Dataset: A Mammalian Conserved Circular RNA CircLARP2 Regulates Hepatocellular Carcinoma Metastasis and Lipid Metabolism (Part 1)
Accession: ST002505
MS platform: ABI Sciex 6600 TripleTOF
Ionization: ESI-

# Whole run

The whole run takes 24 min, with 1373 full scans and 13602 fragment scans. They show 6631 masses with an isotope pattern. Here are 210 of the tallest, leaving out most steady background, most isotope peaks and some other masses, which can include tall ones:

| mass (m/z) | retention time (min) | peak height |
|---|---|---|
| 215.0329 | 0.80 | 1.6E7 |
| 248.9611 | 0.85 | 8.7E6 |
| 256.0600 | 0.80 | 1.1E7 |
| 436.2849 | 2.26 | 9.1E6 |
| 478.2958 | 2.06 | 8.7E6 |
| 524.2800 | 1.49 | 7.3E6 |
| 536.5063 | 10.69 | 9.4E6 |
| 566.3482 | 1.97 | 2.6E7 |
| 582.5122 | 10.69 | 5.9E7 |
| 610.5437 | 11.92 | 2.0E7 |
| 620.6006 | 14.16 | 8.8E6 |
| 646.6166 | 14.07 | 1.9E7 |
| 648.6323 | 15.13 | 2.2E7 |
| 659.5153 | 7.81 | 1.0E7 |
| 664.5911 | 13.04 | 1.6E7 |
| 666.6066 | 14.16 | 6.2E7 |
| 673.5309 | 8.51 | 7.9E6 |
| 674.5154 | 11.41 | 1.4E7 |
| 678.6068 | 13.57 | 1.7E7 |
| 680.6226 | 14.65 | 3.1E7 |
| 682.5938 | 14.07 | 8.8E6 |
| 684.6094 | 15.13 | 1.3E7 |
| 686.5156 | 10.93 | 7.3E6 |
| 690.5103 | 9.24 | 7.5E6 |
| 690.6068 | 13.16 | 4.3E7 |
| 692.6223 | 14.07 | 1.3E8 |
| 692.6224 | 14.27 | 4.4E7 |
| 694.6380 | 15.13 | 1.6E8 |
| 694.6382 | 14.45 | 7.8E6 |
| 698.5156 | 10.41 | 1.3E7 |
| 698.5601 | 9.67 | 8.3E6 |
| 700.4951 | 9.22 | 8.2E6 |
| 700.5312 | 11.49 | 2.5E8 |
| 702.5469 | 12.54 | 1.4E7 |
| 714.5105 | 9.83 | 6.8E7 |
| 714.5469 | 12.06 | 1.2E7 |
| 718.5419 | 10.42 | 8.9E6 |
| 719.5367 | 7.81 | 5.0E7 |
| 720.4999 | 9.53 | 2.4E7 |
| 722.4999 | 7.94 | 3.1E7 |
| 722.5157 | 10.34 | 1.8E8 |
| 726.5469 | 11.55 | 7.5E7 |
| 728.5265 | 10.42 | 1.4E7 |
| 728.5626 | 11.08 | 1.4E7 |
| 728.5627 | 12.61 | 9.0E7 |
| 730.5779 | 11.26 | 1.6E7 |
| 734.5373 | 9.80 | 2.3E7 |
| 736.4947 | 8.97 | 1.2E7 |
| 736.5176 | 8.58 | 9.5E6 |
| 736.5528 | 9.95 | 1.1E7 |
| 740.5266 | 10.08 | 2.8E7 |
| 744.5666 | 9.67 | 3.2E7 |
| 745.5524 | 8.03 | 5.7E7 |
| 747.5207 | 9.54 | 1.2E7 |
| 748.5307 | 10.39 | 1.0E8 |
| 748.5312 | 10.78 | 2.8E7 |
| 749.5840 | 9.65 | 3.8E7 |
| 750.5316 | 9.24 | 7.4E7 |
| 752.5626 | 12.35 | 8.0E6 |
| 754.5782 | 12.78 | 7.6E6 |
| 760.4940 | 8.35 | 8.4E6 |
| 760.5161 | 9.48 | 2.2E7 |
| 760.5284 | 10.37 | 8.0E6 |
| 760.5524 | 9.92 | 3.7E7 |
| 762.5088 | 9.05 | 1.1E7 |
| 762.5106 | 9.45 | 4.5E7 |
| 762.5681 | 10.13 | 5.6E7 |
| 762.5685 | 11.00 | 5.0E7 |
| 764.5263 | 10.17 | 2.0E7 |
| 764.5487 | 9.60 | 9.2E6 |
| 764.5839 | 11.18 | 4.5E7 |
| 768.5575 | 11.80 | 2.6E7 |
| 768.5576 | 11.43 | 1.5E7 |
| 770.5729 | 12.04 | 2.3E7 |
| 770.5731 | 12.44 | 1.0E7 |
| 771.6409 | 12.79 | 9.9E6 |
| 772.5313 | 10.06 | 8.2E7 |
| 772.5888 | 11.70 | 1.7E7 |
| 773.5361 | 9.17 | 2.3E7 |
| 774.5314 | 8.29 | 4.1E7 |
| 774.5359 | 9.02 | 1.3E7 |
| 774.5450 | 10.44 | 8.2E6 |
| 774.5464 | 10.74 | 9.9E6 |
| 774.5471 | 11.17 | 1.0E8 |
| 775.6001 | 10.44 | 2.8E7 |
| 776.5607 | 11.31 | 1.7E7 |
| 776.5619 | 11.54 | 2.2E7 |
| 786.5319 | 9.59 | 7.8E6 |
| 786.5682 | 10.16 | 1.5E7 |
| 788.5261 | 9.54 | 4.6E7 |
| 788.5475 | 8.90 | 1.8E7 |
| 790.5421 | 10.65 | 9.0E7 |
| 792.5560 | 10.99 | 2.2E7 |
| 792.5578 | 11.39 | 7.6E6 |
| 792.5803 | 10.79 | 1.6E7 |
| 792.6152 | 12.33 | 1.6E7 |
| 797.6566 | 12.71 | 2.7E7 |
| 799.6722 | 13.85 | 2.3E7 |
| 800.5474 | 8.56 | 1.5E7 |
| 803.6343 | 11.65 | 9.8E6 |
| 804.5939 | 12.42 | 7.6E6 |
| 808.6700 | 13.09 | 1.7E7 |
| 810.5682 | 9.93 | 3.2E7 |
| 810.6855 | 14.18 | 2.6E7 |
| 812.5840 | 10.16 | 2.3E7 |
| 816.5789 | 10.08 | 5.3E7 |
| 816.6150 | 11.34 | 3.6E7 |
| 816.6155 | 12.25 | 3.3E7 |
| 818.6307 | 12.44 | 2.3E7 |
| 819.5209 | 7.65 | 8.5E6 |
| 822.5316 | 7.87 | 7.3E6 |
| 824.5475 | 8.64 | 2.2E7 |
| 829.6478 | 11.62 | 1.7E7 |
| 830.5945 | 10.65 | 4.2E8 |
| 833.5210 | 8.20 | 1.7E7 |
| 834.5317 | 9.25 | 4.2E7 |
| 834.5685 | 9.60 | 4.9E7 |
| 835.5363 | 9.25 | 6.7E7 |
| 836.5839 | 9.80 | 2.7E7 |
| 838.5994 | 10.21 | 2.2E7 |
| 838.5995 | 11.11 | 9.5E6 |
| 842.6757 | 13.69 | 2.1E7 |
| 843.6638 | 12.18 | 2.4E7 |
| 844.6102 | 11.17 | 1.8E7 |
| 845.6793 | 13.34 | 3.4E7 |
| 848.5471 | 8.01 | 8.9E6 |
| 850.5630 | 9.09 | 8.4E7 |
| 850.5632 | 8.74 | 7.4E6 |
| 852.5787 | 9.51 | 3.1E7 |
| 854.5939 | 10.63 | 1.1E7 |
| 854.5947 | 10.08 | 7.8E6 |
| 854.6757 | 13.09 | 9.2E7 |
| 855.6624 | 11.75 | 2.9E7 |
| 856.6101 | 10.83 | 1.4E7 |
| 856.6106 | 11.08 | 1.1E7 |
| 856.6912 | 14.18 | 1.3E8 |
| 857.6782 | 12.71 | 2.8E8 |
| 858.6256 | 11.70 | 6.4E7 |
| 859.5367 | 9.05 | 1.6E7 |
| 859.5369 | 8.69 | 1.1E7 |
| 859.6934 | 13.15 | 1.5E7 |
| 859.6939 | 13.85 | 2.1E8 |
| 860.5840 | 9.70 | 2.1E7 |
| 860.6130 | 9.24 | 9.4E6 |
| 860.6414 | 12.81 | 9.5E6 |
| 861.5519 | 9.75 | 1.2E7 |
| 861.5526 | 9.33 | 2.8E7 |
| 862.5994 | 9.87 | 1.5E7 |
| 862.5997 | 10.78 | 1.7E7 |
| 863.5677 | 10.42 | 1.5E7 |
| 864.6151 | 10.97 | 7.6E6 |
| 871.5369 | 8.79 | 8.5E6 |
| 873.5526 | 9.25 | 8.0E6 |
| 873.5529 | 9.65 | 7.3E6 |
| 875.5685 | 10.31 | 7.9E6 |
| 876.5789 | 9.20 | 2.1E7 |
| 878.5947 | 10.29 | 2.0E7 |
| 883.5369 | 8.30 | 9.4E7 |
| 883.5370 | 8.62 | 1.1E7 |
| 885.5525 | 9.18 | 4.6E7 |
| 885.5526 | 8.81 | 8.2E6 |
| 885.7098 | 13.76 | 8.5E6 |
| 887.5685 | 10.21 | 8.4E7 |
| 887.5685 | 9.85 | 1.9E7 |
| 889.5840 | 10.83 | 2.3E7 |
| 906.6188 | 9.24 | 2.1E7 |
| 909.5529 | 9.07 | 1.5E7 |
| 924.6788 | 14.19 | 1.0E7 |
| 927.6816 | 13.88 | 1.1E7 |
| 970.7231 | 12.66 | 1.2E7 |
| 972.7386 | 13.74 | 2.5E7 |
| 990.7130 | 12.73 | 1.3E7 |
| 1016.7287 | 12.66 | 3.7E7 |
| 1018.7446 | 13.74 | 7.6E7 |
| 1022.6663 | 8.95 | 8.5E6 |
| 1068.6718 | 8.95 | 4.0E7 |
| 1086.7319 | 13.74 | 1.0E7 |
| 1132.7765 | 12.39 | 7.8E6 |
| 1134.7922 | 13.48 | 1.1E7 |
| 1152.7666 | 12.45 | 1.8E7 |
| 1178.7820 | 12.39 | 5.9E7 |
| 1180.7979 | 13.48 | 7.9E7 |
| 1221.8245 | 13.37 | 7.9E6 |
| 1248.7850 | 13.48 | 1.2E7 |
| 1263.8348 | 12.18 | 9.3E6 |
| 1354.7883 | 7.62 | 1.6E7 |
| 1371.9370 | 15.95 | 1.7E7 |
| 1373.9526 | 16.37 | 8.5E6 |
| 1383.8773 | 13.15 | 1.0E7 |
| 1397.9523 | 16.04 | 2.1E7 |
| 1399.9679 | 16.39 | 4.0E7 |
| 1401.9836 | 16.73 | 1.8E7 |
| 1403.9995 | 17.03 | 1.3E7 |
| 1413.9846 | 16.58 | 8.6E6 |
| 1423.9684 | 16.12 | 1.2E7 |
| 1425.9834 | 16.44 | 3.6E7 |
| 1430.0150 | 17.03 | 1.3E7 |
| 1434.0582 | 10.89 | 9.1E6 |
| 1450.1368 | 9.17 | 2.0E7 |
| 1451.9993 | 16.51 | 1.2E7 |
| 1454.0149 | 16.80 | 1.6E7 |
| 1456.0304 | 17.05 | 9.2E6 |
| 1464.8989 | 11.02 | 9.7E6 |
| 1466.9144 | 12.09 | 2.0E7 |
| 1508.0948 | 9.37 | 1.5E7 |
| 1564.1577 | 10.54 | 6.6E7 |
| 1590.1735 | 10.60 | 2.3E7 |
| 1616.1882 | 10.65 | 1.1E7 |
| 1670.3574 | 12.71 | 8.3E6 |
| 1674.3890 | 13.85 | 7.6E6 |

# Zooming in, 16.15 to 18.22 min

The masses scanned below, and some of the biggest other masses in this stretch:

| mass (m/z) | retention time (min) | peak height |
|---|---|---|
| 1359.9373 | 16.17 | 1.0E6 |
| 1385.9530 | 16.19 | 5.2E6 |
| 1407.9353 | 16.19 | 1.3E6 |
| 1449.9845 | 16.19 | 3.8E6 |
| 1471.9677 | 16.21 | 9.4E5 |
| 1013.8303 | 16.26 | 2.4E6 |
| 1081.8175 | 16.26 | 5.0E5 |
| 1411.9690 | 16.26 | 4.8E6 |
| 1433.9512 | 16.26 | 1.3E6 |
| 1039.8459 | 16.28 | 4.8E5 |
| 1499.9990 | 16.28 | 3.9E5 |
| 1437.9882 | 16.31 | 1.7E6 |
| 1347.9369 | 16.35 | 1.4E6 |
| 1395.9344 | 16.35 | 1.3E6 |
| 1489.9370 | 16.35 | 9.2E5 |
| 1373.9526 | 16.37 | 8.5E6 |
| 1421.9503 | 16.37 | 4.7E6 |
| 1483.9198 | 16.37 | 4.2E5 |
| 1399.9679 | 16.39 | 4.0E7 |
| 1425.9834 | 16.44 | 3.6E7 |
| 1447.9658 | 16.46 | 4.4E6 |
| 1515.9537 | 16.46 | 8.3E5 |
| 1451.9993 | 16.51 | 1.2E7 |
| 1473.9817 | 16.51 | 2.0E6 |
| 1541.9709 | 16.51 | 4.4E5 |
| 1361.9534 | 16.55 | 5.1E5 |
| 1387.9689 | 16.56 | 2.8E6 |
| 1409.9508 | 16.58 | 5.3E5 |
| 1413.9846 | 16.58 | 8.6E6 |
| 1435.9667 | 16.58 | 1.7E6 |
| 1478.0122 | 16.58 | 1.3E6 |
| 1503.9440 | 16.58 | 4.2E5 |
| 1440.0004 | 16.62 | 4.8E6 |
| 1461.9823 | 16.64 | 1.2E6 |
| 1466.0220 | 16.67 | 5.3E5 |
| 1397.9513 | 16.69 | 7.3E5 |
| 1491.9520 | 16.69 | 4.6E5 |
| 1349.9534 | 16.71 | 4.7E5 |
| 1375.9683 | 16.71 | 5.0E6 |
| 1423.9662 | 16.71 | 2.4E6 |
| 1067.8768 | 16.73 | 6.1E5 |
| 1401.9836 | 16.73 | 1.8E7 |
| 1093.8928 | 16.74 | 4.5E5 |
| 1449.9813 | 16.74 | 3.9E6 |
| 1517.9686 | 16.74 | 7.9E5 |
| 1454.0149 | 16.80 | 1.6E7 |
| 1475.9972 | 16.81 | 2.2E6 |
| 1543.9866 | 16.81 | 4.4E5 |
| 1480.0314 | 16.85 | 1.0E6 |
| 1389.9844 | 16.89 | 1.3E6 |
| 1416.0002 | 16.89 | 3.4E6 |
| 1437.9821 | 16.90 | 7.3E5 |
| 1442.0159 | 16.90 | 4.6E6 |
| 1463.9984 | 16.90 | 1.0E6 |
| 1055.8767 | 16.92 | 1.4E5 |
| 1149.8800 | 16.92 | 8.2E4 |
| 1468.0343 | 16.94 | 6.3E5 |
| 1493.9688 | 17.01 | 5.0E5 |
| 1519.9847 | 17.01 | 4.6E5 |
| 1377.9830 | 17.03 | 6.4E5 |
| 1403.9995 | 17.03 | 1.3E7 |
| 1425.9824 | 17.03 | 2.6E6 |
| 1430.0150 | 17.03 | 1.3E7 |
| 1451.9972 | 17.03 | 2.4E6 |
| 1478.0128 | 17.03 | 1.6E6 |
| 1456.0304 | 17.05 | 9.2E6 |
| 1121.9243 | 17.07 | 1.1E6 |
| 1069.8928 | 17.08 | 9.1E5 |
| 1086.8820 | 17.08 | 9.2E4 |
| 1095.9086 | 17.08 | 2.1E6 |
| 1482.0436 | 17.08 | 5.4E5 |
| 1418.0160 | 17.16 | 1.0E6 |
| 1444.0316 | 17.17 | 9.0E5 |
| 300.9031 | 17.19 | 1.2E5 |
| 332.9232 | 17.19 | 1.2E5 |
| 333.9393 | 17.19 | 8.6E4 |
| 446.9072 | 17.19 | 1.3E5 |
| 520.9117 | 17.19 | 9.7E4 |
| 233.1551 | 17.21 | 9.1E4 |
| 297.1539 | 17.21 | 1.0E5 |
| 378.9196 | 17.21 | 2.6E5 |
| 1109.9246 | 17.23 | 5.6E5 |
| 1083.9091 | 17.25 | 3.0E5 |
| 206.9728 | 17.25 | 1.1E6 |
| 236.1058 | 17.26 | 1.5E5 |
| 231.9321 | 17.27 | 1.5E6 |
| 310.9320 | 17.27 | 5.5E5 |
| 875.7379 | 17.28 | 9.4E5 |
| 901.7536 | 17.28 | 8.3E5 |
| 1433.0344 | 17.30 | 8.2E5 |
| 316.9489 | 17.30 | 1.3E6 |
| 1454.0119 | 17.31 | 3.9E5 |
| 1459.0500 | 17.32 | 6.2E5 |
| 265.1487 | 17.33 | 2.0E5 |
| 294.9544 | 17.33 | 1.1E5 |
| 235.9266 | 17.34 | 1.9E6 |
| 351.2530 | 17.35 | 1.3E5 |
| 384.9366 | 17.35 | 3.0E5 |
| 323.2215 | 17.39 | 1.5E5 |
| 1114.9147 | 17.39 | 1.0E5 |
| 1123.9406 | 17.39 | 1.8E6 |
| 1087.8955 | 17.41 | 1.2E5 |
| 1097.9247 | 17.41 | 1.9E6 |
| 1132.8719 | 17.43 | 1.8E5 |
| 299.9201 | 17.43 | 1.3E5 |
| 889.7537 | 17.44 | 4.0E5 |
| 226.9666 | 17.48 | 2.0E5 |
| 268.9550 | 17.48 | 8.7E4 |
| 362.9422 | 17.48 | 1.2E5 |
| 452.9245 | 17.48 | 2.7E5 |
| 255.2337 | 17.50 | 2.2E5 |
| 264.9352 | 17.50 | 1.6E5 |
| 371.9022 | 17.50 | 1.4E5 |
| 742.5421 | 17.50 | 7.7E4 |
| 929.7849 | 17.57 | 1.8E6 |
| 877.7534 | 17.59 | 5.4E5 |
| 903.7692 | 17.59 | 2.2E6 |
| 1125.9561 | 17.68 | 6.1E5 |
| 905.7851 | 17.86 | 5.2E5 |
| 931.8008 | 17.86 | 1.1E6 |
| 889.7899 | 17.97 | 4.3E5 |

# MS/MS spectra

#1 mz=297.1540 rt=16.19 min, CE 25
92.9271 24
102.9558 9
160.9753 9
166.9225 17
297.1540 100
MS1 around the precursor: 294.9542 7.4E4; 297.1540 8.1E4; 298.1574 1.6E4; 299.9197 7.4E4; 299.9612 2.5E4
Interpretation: Likely inorganic or metal-containing ion. Confidence 0.80.

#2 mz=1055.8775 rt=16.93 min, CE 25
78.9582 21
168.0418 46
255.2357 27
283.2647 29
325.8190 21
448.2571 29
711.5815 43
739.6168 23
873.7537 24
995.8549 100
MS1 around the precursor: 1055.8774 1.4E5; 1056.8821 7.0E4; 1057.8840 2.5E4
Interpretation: Precursor loses C2H4O2 to 995.8549.

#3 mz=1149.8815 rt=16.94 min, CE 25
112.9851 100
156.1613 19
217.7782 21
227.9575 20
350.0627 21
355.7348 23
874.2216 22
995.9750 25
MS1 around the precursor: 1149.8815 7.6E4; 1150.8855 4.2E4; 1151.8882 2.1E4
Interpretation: Tentative composition C64H123N2NaO11P-. Another ion of the same compound would help confirm this. Confidence 0.75.
Peak formulas, by exact mass: 112.9851 C2H2NaO4-

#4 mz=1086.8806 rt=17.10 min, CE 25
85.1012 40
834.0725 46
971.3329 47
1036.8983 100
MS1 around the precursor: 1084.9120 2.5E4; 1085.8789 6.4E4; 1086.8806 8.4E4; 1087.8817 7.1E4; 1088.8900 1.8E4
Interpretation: Tentative composition C70H117O8-. What was isolated is the M+1 isotope of that ion.

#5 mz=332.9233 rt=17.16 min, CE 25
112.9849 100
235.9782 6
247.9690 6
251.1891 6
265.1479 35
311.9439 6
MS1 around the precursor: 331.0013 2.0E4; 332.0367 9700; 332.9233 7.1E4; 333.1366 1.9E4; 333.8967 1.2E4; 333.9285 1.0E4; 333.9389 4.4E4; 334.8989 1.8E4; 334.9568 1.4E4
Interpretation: Likely inorganic or metal-containing ion. Confidence 0.65.

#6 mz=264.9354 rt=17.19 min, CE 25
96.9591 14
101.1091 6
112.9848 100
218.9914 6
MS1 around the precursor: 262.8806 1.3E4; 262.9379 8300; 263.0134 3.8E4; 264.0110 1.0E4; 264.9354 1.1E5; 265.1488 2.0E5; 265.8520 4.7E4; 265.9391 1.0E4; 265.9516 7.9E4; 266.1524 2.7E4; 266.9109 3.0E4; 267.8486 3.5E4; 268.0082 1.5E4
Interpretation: Likely inorganic or metal-containing ion. Confidence 0.65. The spectrum may be mixed.

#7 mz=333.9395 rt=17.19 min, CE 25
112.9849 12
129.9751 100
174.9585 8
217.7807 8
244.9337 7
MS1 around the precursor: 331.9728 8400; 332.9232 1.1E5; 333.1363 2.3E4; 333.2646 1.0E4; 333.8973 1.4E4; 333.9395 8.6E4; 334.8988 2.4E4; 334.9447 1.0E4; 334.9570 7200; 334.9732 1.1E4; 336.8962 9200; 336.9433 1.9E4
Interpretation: Likely inorganic or metal-containing ion. Confidence 0.80.

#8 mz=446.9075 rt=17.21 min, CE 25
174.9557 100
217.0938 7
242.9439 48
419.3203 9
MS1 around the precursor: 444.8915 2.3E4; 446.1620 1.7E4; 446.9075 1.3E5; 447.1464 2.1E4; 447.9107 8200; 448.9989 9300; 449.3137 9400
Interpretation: Likely inorganic or metal-containing ion. Confidence 0.65.

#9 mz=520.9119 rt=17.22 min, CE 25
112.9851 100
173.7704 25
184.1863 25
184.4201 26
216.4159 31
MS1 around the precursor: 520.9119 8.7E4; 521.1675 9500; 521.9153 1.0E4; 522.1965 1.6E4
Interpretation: Likely inorganic or metal-containing ion. This scan alone may not settle the call. Confidence 0.78.

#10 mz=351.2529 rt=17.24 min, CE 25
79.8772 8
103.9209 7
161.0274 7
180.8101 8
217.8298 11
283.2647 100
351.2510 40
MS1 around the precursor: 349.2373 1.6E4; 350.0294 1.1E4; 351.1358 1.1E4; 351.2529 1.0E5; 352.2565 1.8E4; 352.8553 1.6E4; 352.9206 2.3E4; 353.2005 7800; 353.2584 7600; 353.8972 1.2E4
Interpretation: Tentative composition C19H36NaO4-. Another ion of the same compound would help confirm this. Confidence 0.88.
Peak formulas, by exact mass: 283.2647 C18H35O2- loss of CHNaO2 | 351.2510 C19H36NaO4- (precursor)

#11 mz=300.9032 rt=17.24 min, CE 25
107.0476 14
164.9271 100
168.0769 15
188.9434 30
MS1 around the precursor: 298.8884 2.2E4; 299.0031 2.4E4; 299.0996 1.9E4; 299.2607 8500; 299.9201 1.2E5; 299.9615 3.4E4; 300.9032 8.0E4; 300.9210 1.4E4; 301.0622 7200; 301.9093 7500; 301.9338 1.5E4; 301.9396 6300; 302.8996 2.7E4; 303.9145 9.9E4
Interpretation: Likely inorganic or metal-containing ion. Confidence 0.65.

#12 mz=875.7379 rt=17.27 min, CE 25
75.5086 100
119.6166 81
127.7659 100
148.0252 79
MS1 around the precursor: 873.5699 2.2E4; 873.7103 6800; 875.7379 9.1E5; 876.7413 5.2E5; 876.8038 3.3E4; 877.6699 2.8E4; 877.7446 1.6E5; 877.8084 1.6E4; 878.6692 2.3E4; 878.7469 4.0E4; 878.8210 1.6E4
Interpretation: Tentative composition C54H99O8-. This scan alone may not settle the call. Some main peaks are unassigned, so the spectrum may be mixed.

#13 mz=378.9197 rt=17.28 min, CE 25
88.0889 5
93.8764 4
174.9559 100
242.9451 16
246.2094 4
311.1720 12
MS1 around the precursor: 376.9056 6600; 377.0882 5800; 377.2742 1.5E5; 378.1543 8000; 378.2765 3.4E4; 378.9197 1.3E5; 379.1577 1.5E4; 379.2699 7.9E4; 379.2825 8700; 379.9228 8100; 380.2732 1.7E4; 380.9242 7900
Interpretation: Likely inorganic or metal-containing ion. Confidence 0.80.

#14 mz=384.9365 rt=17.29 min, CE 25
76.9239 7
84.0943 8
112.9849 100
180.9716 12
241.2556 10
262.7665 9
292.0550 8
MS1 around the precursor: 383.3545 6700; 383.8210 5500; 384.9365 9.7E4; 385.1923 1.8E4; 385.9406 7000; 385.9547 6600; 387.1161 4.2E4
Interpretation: Likely inorganic or metal-containing ion. Confidence 0.65.

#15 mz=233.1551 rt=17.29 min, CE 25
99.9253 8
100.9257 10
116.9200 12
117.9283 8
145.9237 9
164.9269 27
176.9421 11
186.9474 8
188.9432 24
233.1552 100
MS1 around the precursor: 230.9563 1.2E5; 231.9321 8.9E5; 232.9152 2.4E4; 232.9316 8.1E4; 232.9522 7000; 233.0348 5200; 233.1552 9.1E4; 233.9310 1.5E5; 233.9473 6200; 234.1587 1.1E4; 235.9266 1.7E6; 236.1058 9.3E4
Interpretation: Likely inorganic or metal-containing ion. Confidence 0.80. The spectrum may be mixed.

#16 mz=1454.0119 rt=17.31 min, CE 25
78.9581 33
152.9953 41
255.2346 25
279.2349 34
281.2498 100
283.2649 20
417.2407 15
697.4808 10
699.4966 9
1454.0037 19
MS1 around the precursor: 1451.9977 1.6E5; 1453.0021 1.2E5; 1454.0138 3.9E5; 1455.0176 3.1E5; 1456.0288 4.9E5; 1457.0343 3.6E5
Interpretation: Likely formula C81H148O17P2 ([M-H]-, ion C81H147O17P2-). This scan alone may not settle the call. Confidence 0.72.
Peak formulas, by exact mass: 255.2346 C16H31O2- | 281.2498 C18H33O2- | 283.2649 C18H35O2- | 1454.0037 C81H147O17P2- (precursor)

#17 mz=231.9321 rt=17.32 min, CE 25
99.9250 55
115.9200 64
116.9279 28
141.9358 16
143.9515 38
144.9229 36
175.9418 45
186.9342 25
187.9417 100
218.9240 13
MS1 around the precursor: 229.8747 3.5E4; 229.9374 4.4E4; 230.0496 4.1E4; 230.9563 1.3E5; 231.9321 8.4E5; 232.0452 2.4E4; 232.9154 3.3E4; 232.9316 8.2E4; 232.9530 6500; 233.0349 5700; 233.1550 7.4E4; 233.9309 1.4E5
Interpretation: Likely inorganic or metal-containing ion. Confidence 0.80.

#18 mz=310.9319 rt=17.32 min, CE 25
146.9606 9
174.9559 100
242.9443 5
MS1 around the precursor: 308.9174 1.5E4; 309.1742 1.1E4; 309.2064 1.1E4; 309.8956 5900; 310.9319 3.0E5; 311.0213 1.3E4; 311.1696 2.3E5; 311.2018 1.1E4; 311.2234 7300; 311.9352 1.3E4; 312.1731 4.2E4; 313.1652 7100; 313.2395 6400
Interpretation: Likely inorganic or metal-containing ion. Confidence 0.80.

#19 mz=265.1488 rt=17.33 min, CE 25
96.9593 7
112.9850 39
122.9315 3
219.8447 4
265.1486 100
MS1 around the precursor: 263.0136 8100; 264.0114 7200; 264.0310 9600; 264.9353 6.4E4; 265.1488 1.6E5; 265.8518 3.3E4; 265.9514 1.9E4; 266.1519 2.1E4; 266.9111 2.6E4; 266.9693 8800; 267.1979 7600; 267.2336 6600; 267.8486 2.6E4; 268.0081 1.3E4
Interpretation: Tentative composition C12H25O4S-.

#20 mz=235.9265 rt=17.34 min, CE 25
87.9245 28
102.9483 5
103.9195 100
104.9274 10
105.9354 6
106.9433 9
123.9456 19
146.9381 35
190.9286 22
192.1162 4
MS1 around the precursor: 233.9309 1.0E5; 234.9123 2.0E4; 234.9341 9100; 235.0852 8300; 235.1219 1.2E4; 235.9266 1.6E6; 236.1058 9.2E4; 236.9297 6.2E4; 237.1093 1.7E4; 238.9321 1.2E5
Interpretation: Likely inorganic or metal-containing ion. Confidence 0.80.

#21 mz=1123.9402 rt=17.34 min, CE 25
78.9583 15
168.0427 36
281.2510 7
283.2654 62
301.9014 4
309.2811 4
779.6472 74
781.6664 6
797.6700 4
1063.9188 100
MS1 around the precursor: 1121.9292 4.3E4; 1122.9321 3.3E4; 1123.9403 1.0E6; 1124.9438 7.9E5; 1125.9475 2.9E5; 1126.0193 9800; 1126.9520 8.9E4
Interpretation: Tentative composition C66H128N2O9P-. Confidence 0.67.
Candidates for C65H127N2O7P [M+HCOO]-, with the chance of each: CCCCCCCCC=CCCCCCCCCCCCCCC(=O)NC(COP(=O)([O-])OCC[N+](C)(C)C)C(C=CCCCCCCCCCCCCC)OC(=O)CCCCCCCCCCCCCCCCC (0.11) | CCCCCCCCC=CCCCCCCCCCCCCCCCC(=O)NC(COP(=O)([O-])OCC[N+](C)(C)C)C(C=CCCCCCCCCCCC)OC(=O)CCCCCCCCCCCCCCCCC (0.08) | none of these (0.81)
Peak formulas, by exact mass: 78.9583 O3P- | 168.0427 C4H11NO4P- | 283.2654 C18H35O2- | 309.2811 C20H37O2- | 779.6472 C46H88N2O5P- | 1063.9188 C64H124N2O7P- loss of C2H4O2

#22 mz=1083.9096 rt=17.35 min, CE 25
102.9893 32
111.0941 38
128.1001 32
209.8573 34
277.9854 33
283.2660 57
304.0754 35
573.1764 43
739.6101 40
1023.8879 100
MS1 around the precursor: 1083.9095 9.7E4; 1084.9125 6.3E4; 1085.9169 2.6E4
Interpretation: Tentative composition C63H124N2O9P-. This scan alone may not settle the call. Confidence 0.73.
Peak formulas, by exact mass: 111.0941 C6H11N2- | 283.2660 C18H35O2- | 304.0754 C15H15NO4P- | 1023.8879 C61H120N2O7P- loss of C2H4O2

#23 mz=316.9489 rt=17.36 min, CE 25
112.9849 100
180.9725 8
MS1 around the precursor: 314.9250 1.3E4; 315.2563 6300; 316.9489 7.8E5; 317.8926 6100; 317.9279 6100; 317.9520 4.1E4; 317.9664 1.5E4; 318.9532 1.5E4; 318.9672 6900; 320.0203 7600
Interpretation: Reads as salt cluster ion (C5HO6F6Na2-). Confidence 0.95.

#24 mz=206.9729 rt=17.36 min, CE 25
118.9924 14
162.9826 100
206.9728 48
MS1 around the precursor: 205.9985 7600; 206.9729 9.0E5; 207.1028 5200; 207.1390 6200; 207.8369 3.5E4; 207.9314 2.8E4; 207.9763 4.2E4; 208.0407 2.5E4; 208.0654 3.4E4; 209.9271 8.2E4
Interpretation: Likely inorganic or metal-containing ion. Confidence 0.80.

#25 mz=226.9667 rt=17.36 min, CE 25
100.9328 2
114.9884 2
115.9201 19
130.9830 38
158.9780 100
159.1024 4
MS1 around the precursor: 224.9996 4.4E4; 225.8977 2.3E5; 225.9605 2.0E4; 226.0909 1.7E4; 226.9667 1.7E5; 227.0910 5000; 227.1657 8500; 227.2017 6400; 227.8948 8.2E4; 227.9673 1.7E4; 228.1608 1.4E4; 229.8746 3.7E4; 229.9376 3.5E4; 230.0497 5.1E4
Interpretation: Likely inorganic or metal-containing ion. Confidence 0.80.

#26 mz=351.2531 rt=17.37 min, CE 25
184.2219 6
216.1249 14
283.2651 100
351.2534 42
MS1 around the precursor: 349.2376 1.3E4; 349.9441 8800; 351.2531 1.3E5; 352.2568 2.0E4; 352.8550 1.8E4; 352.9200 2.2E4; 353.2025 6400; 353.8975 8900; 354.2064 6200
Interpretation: Tentative composition C19H36NaO4-. Another ion of the same compound would help confirm this. Confidence 0.77.
Peak formulas, by exact mass: 283.2651 C18H35O2- loss of CHNaO2 | 351.2534 C19H36NaO4- (precursor)

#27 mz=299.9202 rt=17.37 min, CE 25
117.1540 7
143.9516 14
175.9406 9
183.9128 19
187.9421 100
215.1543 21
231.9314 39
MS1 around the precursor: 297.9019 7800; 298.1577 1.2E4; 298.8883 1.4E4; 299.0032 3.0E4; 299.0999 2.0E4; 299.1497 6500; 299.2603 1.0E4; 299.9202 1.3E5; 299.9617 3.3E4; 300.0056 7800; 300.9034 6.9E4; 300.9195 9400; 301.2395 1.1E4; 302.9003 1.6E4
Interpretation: Likely inorganic or metal-containing ion. Confidence 0.80.

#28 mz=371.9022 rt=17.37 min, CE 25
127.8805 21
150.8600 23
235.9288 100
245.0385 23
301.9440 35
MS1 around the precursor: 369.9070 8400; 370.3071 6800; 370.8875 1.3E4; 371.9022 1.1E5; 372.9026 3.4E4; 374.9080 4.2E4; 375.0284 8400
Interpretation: Likely inorganic or metal-containing ion. Confidence 0.65.

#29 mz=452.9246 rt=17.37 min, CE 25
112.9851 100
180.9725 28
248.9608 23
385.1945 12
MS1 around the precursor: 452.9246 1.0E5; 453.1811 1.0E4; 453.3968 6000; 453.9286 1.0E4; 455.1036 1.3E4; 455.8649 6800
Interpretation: Likely inorganic or metal-containing ion. Confidence 0.80.

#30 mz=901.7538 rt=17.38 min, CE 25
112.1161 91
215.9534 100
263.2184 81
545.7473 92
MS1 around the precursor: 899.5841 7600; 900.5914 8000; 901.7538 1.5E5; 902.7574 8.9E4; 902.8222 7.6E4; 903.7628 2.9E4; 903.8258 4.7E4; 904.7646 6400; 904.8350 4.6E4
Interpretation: Tentative composition C56H101O8-. Some main peaks are unassigned, so the spectrum may be mixed.

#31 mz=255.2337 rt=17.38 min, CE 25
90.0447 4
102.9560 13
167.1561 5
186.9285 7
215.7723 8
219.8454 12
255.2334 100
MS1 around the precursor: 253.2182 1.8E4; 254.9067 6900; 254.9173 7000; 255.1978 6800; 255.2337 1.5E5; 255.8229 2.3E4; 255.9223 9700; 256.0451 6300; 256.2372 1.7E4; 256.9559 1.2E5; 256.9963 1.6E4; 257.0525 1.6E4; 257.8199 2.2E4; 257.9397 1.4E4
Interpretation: Ion formula C16H31O2-; adduct and structure open. This scan alone may not settle the call.

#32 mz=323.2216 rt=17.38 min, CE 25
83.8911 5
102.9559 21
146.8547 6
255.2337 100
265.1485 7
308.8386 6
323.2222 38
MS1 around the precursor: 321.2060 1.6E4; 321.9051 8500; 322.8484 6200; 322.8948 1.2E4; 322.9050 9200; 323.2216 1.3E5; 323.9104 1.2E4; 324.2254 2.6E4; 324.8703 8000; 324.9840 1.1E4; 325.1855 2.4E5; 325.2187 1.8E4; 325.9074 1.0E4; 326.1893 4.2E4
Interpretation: Tentative composition C17H32NaO4-. Another ion of the same compound would help confirm this. Confidence 0.87.
Peak formulas, by exact mass: 255.2337 C16H31O2- loss of CHNaO2 | 323.2222 C17H32NaO4- (precursor)

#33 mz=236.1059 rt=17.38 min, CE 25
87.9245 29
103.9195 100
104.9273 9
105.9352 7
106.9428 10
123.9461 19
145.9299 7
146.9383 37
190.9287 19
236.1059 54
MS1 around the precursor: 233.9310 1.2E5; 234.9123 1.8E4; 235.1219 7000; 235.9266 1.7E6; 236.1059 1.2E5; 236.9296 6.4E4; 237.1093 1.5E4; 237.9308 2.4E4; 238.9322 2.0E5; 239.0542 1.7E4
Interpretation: Likely inorganic or metal-containing ion. Confidence 0.80. The spectrum may be mixed.

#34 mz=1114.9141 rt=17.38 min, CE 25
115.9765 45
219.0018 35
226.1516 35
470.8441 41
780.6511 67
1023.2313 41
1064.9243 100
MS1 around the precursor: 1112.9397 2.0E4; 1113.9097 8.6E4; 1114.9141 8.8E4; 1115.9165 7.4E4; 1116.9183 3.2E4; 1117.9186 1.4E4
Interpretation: Tentative composition C72H121O8-. What was isolated is the M+1 isotope of that ion.

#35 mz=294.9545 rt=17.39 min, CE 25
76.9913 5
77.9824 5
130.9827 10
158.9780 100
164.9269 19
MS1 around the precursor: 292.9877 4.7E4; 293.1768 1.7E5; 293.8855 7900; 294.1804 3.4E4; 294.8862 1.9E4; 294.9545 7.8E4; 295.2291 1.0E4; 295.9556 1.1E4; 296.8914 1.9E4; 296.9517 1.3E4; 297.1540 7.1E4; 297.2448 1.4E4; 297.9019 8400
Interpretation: Likely inorganic or metal-containing ion. Confidence 0.80.

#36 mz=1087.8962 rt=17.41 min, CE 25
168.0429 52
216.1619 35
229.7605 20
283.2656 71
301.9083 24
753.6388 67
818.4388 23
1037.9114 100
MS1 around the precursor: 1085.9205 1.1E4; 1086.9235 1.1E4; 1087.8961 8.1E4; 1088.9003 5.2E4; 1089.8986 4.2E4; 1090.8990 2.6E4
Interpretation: Tentative composition C70H119O8-. This scan alone may not settle the call. Some main peaks are unassigned, so the spectrum may be mixed.

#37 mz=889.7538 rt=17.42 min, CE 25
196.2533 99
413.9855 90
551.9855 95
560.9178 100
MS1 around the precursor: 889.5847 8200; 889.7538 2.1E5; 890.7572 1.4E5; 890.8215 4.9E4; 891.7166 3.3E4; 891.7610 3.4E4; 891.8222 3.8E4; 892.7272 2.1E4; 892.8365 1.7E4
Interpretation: Tentative composition C55H101O8-. This scan alone may not settle the call. Some main peaks are unassigned, so the spectrum may be mixed.

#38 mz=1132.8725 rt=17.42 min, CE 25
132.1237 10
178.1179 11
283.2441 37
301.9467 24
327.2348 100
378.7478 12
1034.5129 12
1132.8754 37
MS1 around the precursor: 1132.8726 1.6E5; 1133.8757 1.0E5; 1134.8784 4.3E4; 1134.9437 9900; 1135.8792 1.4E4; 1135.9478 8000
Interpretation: Likely formula C70H120NO8P ([M-H]-, ion C70H119NO8P-). This scan alone may not settle the call. Confidence 0.76.
Peak formulas, by exact mass: 283.2441 C21H31- | 327.2348 C22H31O2- | 1132.8754 C70H119NO8P- (precursor)

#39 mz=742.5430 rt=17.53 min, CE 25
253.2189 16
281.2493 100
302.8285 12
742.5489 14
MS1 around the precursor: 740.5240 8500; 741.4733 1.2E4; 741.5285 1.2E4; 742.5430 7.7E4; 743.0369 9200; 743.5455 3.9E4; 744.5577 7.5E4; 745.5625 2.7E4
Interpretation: Tentative composition C41H77NO8P-. This scan alone may not settle the call. Confidence 0.78.
Peak formulas, by exact mass: 253.2189 C16H29O2- | 281.2493 C18H33O2- | 742.5489 C41H77NO8P- (precursor)

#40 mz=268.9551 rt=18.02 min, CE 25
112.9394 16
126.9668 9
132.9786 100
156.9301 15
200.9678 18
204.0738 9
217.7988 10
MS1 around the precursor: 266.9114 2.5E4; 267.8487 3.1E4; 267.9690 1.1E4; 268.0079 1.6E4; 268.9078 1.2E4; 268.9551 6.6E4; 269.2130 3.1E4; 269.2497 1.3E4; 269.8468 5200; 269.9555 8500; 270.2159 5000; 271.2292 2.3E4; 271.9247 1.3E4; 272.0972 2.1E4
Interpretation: Likely inorganic or metal-containing ion. Confidence 0.80.

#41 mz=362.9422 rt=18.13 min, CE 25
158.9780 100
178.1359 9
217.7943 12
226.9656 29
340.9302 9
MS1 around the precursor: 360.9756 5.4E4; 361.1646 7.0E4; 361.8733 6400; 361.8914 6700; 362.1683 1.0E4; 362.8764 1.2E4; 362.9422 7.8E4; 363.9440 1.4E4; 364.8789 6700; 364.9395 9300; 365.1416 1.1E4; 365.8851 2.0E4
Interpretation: Likely inorganic or metal-containing ion. Confidence 0.65.

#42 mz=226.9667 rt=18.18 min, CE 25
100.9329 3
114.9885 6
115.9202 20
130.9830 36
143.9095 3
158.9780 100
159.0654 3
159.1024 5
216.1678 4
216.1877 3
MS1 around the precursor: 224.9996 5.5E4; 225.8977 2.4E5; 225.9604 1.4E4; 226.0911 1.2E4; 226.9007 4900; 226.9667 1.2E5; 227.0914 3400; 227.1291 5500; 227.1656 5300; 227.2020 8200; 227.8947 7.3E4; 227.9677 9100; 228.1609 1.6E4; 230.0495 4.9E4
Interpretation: Likely inorganic or metal-containing ion. Confidence 0.80.

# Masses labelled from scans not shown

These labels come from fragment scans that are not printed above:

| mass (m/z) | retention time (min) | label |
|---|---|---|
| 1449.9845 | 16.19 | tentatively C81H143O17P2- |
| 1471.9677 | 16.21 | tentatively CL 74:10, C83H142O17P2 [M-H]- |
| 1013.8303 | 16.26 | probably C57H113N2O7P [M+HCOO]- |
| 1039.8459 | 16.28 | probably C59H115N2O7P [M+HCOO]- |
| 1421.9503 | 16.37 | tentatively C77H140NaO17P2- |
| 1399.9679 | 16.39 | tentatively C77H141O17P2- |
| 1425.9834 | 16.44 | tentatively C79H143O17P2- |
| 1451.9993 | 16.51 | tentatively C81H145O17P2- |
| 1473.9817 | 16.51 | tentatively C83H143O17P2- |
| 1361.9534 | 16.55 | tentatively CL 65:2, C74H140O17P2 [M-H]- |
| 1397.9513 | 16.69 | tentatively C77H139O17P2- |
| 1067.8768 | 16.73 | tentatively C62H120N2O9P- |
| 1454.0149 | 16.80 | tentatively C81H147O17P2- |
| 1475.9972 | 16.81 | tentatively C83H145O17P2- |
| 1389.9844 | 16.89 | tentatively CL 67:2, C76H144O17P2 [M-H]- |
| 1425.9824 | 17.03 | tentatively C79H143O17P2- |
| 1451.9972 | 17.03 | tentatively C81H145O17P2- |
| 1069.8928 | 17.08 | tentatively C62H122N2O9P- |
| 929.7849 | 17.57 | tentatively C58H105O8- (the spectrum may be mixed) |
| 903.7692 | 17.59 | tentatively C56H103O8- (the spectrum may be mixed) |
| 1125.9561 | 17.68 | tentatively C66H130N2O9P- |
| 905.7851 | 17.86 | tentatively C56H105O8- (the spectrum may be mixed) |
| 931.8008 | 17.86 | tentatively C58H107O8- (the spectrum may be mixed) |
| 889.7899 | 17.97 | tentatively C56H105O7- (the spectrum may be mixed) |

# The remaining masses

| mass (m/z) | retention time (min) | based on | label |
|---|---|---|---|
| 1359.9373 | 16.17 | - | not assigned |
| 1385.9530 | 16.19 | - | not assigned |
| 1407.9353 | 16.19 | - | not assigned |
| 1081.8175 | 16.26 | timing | probably [M+HCOO+HCOONa]- of the molecule that gives 1013.8303 (C57H113N2O7P) |
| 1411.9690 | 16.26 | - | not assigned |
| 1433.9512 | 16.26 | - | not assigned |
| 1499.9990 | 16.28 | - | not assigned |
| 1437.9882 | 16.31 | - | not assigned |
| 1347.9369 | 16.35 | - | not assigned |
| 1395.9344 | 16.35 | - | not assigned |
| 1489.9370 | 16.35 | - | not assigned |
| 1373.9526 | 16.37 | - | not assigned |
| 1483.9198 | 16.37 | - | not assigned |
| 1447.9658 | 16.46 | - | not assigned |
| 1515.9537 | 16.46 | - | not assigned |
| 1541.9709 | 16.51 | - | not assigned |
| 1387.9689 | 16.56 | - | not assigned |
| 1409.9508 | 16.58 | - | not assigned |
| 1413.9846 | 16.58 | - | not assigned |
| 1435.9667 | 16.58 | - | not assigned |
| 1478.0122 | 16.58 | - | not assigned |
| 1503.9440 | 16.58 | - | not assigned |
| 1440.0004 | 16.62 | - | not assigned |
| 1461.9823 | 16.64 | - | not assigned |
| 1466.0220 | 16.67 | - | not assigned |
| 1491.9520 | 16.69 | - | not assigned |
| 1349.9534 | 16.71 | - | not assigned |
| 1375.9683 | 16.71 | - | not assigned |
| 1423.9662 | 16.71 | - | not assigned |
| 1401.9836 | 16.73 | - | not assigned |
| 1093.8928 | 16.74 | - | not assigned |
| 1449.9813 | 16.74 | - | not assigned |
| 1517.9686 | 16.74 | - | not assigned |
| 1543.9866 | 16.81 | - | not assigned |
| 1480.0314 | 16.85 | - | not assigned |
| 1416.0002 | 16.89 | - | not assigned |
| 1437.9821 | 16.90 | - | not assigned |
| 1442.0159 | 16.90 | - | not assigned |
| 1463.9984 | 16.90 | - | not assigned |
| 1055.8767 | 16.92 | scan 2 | not assigned |
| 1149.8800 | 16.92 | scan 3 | tentatively C64H123N2NaO11P- |
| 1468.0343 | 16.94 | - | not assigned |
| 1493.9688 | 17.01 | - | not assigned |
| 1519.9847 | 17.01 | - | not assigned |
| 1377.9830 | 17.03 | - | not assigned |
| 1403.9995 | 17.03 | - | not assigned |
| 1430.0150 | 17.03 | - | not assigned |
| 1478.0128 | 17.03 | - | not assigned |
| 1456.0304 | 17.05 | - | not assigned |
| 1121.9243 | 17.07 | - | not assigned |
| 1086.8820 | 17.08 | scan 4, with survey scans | probably an isotope peak of 1085.8787 |
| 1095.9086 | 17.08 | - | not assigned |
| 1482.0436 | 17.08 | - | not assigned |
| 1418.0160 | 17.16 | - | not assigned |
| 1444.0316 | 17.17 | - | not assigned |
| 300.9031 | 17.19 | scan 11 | probably an inorganic or metal-containing ion |
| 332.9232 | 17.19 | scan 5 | probably an inorganic or metal-containing ion |
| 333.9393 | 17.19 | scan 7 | probably an inorganic or metal-containing ion |
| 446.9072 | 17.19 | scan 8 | probably an inorganic or metal-containing ion |
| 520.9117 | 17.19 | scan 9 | probably an inorganic or metal-containing ion |
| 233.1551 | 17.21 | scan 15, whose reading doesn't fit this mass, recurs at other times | not assigned (perhaps background, or a peak's tail) |
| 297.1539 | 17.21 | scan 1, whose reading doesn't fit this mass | not assigned |
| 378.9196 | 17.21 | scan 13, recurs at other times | probably an inorganic or metal-containing ion (perhaps background, or a peak's tail) |
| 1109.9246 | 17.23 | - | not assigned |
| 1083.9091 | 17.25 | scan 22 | tentatively C63H124N2O9P- |
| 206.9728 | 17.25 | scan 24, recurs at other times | probably an inorganic or metal-containing ion (perhaps background, or a peak's tail) |
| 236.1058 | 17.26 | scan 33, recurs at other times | probably an inorganic or metal-containing ion (perhaps background, or a peak's tail) |
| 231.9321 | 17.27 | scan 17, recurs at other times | probably an inorganic or metal-containing ion (perhaps background, or a peak's tail) |
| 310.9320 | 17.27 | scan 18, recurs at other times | probably an inorganic or metal-containing ion (perhaps background, or a peak's tail) |
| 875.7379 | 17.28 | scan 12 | tentatively C54H99O8- (the spectrum may be mixed) |
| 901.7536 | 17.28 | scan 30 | tentatively C56H101O8- (the spectrum may be mixed) |
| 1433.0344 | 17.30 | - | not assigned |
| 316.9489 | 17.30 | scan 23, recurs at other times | probably a salt cluster ion (perhaps background, or a peak's tail) |
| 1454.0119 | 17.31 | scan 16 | probably C81H148O17P2 [M-H]- |
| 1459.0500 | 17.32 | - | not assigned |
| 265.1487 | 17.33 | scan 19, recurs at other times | tentatively C12H25O4S- (perhaps background, or a peak's tail) |
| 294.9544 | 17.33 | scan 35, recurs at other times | probably an inorganic or metal-containing ion (perhaps background, or a peak's tail) |
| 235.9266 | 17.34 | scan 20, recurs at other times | probably an inorganic or metal-containing ion (perhaps background, or a peak's tail) |
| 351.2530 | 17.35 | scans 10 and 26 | tentatively C19H36NaO4- |
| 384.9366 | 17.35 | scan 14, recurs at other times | probably an inorganic or metal-containing ion (perhaps background, or a peak's tail) |
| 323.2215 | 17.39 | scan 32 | tentatively C17H32NaO4- |
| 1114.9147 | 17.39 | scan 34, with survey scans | probably an isotope peak of 1113.9091 |
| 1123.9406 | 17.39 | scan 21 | tentatively C66H128N2O9P- |
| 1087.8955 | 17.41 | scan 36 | tentatively C70H119O8- (the spectrum may be mixed) |
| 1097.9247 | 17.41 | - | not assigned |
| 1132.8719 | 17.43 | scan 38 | probably C70H120NO8P [M-H]- |
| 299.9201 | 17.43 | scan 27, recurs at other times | probably an inorganic or metal-containing ion (perhaps background, or a peak's tail) |
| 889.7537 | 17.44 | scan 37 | tentatively C55H101O8- (the spectrum may be mixed) |
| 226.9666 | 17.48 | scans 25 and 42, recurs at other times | probably an inorganic or metal-containing ion (perhaps background, or a peak's tail) |
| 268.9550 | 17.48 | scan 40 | probably an inorganic or metal-containing ion |
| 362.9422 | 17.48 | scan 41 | probably an inorganic or metal-containing ion |
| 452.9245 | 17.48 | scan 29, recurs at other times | probably an inorganic or metal-containing ion (perhaps background, or a peak's tail) |
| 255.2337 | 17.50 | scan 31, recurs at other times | probably C16H31O2- (perhaps background, or a peak's tail) |
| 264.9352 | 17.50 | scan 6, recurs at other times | probably an inorganic or metal-containing ion (perhaps background, or a peak's tail) |
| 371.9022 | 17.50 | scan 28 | probably an inorganic or metal-containing ion |
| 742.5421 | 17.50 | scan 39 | tentatively C41H77NO8P- |
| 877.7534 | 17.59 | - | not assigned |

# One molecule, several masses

- At 16.26 min, 2 masses probably come from one molecule, C57H113N2O7P: 1013.8303 [M+HCOO]- and 1081.8175 [M+HCOO+HCOONa]-.